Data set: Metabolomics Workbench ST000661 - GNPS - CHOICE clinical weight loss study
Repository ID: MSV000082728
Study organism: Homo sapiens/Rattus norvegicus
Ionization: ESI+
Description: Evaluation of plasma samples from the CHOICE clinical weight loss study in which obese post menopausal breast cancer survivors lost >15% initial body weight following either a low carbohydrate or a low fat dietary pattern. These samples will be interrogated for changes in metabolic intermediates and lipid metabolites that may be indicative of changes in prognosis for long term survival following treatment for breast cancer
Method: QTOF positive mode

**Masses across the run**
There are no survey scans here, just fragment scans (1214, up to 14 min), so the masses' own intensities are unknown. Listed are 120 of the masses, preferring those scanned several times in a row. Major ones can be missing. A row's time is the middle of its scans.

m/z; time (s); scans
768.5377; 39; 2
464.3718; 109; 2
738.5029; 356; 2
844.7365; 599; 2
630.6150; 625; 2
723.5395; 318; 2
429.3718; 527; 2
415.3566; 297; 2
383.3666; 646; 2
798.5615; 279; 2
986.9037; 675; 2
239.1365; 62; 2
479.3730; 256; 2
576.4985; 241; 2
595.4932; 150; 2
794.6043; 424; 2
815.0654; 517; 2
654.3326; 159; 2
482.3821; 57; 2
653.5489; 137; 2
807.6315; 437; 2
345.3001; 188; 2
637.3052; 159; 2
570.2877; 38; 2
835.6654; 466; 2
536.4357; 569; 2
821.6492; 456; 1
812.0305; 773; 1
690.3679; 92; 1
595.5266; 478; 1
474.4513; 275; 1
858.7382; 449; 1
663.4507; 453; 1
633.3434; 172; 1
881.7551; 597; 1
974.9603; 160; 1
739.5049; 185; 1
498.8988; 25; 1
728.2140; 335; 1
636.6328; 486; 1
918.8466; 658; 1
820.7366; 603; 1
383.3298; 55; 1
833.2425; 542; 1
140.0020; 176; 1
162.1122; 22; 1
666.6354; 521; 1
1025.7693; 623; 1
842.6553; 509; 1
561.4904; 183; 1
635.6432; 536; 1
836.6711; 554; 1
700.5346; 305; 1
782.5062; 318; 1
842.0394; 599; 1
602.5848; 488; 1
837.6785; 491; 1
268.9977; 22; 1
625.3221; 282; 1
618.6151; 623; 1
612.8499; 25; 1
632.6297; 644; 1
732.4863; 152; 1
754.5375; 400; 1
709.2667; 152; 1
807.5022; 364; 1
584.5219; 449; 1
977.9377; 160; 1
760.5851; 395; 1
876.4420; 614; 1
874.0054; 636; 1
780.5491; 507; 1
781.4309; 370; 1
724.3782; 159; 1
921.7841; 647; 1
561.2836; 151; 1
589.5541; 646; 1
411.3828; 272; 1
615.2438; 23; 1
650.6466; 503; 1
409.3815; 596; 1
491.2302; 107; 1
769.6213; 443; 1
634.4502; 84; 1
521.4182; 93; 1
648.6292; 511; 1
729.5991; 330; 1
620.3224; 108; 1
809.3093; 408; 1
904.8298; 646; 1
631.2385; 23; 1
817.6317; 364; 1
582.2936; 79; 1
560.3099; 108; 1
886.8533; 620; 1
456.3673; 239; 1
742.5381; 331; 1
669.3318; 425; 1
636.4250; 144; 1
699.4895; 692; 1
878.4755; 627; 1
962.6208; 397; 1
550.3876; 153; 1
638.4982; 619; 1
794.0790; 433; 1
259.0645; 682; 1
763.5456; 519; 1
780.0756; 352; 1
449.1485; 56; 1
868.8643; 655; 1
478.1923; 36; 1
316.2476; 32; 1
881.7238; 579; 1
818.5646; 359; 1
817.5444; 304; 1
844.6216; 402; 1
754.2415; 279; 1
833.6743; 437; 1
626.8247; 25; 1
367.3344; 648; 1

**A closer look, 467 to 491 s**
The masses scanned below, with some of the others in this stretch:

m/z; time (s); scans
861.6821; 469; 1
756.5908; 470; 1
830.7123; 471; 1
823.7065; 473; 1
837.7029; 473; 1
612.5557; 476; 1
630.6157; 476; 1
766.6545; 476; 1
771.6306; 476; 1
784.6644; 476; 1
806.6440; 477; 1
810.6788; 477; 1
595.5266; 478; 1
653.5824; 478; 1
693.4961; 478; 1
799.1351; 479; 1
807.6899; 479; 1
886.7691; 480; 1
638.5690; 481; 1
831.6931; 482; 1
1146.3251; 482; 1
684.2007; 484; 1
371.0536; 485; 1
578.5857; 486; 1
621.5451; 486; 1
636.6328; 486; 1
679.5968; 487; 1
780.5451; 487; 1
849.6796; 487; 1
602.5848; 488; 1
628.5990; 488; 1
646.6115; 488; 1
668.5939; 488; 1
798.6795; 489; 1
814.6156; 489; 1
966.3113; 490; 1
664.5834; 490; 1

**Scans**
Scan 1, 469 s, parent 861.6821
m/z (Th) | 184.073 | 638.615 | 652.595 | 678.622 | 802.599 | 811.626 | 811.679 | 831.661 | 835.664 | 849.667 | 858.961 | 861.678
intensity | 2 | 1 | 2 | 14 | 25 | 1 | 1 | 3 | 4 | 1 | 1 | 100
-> Ion formula probably C49H95N2NaO6P+. Another ion of the same compound would help confirm this.

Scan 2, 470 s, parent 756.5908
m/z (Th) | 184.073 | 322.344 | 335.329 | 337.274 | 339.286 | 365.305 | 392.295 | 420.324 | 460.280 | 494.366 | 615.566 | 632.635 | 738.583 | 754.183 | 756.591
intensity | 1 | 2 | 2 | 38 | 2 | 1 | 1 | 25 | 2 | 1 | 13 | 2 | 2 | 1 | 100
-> Ion C43H83NO7P+, likely [M+H]+ of C43H82NO7P; structure open. Likely class: Glycerophospholipids.
Fragment ions: 335.329 = C23H43O+ | 337.274 = C21H37O3+ | 420.324 = C22H47NO4P+ | 460.280 = C23H43NO6P+ | 632.635 = C42H82NO2+ | 738.583 = C43H81NO6P+ | 756.591 = C43H83NO7P+ (precursor)

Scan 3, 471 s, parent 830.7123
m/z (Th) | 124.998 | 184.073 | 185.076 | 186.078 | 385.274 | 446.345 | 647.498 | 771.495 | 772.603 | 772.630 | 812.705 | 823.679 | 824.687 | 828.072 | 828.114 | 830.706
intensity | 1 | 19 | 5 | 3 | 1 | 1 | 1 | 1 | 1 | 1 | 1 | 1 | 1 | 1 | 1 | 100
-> A weak lead: SM 42:2;O2, C47H93N2O6P, [M+NH4]+. Another ion of the same compound would help confirm this.
Fragment ions: 812.705 = C47H95N3O5P+ | 830.706 = C47H97N3O6P+ (precursor)

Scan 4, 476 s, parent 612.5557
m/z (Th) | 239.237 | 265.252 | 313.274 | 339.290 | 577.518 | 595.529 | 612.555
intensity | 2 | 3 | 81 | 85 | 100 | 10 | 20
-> Level 3: DG 16:0_18:1 | C37H70O5 | [M+NH4]+. Chain lengths come from the fragments; sn-positions and double-bond positions are open.
Fragment ions: 313.274 = C19H37O3+ | 339.290 = C21H39O3+ | 577.518 = C37H69O4+ | 595.529 = C37H71O5+ | 612.555 = C37H74NO5+ (precursor)

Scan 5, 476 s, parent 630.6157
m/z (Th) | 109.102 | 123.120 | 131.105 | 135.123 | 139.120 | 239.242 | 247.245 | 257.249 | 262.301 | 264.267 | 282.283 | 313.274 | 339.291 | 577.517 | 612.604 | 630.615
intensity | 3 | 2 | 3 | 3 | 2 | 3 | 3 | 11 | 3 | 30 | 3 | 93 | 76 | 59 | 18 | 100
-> Ion formula probably C42H80NO2+. A better scan would help confirm this.

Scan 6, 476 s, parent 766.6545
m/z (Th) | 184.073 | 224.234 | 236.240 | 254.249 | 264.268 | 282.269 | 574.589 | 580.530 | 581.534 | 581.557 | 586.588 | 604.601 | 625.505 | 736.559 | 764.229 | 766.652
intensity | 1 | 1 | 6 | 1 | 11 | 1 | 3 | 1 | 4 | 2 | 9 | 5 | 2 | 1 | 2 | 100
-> Ion formula probably C46H88NO7+. A better scan would help confirm this.

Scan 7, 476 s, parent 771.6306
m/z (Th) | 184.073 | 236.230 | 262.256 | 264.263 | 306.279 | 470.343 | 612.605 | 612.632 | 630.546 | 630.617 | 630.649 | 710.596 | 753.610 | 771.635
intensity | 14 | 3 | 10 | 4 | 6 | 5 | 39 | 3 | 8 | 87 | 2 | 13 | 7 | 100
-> The ion is C44H88N2O6P+. Likely class: Organic phosphoric acids and derivatives.
Fragment ions: 184.073 = C5H15NO4P+ | 306.279 = C20H36NO+ | 470.343 = C26H49NO4P+ | 630.617 = C42H80NO2+ | 771.635 = C44H88N2O6P+ (precursor)

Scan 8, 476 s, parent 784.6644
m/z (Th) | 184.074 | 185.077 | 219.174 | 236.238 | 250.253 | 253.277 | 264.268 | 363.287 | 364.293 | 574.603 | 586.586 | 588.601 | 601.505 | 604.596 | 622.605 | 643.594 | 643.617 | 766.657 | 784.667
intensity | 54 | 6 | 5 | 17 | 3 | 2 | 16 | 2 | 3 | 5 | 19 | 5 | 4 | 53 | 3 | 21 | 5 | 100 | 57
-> Formula only (level 4): C46H89NO8, [M+H]+.
Fragment ions: 219.174 = C15H23O+ | 236.238 = C16H30N+ | 264.268 = C18H34N+ | 604.596 = C44H76+• | 766.657 = C46H88NO7+ | 784.667 = C46H90NO8+ (precursor)

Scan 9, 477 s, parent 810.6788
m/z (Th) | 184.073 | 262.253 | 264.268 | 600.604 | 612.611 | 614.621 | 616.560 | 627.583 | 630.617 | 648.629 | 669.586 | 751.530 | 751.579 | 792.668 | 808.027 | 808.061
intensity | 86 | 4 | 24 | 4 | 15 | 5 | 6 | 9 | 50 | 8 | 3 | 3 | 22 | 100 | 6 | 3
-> Mass differences fit H2O to 792.668, C6H12O6 to 630.617.

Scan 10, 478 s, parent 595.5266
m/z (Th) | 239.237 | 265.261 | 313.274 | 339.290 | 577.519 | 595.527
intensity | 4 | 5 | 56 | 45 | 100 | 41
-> Appears at about the same time as scan 4, and together they fit one molecule, C37H70O5, as [M+NH4]+ there and [M+H]+ here. That would make the ion C37H71O5+.
Fragment ions: 313.274 = C19H37O3+ | 339.290 = C21H39O3+ | 577.519 = C37H69O4+ | 595.527 = C37H71O5+ (precursor)

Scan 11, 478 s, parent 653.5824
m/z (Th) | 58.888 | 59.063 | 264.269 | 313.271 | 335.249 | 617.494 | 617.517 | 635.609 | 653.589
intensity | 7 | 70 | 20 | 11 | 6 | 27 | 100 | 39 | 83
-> Ion formula probably C39H77N2O5+. A better scan would help confirm this.

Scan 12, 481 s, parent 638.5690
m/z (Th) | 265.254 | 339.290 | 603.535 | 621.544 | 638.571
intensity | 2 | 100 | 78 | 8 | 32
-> [M+NH4]+ of DG 18:1_18:1, C39H72O5 (rule-based lipid annotation). Chain lengths come from the fragments; sn-positions and double-bond positions are open.
Fragment ions: 339.290 = C21H39O3+ | 603.535 = C39H71O4+ | 621.544 = C39H73O5+ | 638.571 = C39H76NO5+ (precursor)

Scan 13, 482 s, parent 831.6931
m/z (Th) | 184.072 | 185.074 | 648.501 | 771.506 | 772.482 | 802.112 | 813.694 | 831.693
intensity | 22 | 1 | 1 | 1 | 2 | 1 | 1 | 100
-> A weak lead: SM 42:1;O3, C47H95N2O7P, [M+H]+.
Fragment ions: 184.072 = C5H15NO4P+ | 831.693 = C47H96N2O7P+ (precursor)

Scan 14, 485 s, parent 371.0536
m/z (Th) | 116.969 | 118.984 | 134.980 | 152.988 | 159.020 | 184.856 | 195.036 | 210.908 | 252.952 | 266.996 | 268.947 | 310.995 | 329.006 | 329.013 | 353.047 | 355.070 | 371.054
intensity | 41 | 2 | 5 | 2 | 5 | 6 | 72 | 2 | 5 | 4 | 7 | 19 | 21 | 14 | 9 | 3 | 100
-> Reads as metal adduct ion.

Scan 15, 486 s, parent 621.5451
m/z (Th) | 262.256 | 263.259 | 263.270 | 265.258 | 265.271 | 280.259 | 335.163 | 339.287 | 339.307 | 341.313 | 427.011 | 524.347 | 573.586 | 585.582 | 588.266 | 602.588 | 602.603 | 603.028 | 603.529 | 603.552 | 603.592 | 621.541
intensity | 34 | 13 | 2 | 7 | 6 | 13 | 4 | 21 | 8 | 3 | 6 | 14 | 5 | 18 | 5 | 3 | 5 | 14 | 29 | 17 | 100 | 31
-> Ion formula probably C39H73O5+. Some main peaks are unassigned, so the spectrum may be mixed.

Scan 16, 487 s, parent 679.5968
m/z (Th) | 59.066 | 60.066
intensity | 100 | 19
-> Ion formula probably C41H79N2O5+. Another ion of the same compound would help confirm this.

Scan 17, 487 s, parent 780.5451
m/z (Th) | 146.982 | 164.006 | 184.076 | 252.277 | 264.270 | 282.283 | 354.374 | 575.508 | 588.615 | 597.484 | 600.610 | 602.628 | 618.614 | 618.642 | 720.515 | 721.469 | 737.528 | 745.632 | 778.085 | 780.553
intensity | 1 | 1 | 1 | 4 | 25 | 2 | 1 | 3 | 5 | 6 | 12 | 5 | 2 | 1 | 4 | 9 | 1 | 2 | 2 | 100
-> Ion formula probably C42H80NNaO8P+. Likely class: Glycerophospholipids. A better scan would help confirm this.
Fragment ions: 146.982 = C2H5NaO4P+ | 184.076 = C12H10NO+ | 264.270 = C18H34N+ | 354.374 = C23H48NO+ | 780.553 = C42H80NNaO8P+ (precursor)

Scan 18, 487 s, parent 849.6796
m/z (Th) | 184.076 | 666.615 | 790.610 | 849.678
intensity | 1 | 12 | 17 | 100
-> Lipid SM 43:2;O2 (C48H95N2O6P, [M+Na]+); chains and positions are not fixed.
Fragment ions: 184.076 = C12H10NO+ | 790.610 = C45H86NNaO6P+ | 849.678 = C48H95N2NaO6P+ (precursor)

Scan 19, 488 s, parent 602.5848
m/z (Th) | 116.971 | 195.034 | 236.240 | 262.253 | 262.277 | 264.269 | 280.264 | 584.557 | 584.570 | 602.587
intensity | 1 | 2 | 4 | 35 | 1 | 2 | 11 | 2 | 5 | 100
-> The ion is C40H76NO2+. Likely class: Fatty Acyls.
Fragment ions: 262.253 = C18H32N+ | 264.269 = C18H34N+ | 280.264 = C18H34NO+ | 602.587 = C40H76NO2+ (precursor)

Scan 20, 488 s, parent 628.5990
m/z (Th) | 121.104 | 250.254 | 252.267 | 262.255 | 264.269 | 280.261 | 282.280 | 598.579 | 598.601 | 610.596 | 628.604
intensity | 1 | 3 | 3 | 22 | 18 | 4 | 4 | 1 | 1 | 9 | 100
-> The ion is C42H78NO2+. Likely class: Sphingolipids.
Fragment ions: 250.254 = C17H32N+ | 262.255 = C18H32N+ | 264.269 = C18H34N+ | 282.280 = C18H36NO+ | 610.596 = C42H76NO+ | 628.604 = C42H78NO2+ (precursor)

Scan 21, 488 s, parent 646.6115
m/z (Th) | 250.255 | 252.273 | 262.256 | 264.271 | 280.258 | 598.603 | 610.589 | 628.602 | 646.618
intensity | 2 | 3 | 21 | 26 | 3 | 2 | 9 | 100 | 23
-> The ion is C42H80NO3+. Likely class: Sphingolipids.
Fragment ions: 264.271 = C18H34N+ | 610.589 = C42H76NO+ | 628.602 = C42H78NO2+ | 646.618 = C42H80NO3+ (precursor)

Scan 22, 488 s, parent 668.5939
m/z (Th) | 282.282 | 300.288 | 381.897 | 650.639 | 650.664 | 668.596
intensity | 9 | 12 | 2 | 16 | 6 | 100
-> The ion is C42H79NNaO3+. Another ion of the same compound would help confirm this.

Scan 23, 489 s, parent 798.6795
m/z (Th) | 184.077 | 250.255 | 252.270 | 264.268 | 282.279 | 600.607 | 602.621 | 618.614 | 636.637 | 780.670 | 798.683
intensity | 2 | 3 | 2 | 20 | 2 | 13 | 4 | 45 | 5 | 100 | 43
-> Ion C47H92NO8+, likely [M+H]+ of C47H91NO8; structure open. Likely class: Sphingolipids.
Fragment ions: 264.268 = C18H34N+ | 600.607 = C41H78NO+ | 602.621 = C41H80NO+ | 618.614 = C45H78+• | 780.670 = C47H90NO7+ | 798.683 = C47H92NO8+ (precursor)

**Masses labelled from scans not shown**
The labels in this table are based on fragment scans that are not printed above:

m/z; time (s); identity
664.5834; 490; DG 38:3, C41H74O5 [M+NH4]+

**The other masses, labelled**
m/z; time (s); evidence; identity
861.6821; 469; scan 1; tentatively C49H95N2NaO6P+
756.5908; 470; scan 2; probably C43H82NO7P [M+H]+
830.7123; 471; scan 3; tentatively SM 42:2;O2, C47H93N2O6P [M+NH4]+
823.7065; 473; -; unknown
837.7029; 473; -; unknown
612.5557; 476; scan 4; DG 16:0_18:1, C37H70O5 [M+NH4]+
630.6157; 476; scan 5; tentatively C42H80NO2+
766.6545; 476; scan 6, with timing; probably [M+H-H2O]+ of the molecule that gives 784.6644 (C46H89NO8)
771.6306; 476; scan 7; C44H88N2O6P+
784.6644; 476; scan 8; probably C46H89NO8 [M+H]+
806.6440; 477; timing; probably [M+Na]+ of the molecule that gives 784.6644 (C46H89NO8)
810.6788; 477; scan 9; unknown
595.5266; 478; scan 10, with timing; probably [M+H]+ of the molecule that gives 612.5557 (DG 16:0_18:1)
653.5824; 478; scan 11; tentatively C39H77N2O5+
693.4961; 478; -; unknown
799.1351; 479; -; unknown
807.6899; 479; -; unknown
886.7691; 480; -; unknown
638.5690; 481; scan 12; DG 18:1_18:1, C39H72O5 [M+NH4]+
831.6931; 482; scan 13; tentatively SM 42:1;O3, C47H95N2O7P [M+H]+
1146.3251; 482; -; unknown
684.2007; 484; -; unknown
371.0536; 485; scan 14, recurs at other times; probably a metal adduct ion (perhaps background, or a peak's tail)
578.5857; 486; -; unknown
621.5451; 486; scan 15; tentatively C39H73O5+ (the spectrum may be mixed)
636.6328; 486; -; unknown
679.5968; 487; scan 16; tentatively C41H79N2O5+
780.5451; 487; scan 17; tentatively C42H80NNaO8P+
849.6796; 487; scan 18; SM 43:2;O2, C48H95N2O6P [M+Na]+
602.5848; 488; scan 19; C40H76NO2+
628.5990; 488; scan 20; C42H78NO2+
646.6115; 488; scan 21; C42H80NO3+
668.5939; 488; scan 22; probably C42H79NNaO3+
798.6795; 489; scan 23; probably C47H91NO8 [M+H]+
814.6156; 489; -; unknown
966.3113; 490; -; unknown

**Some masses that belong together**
- At 476 s, 2 masses probably come from one molecule, DG 16:0_18:1 (C37H70O5): 612.5557 [M+NH4]+ and 595.5266 [M+H]+.
- At 476 s, 3 masses probably come from one molecule, C46H89NO8: 784.6644 [M+H]+, 806.6440 [M+Na]+ and 766.6545 [M+H-H2O]+.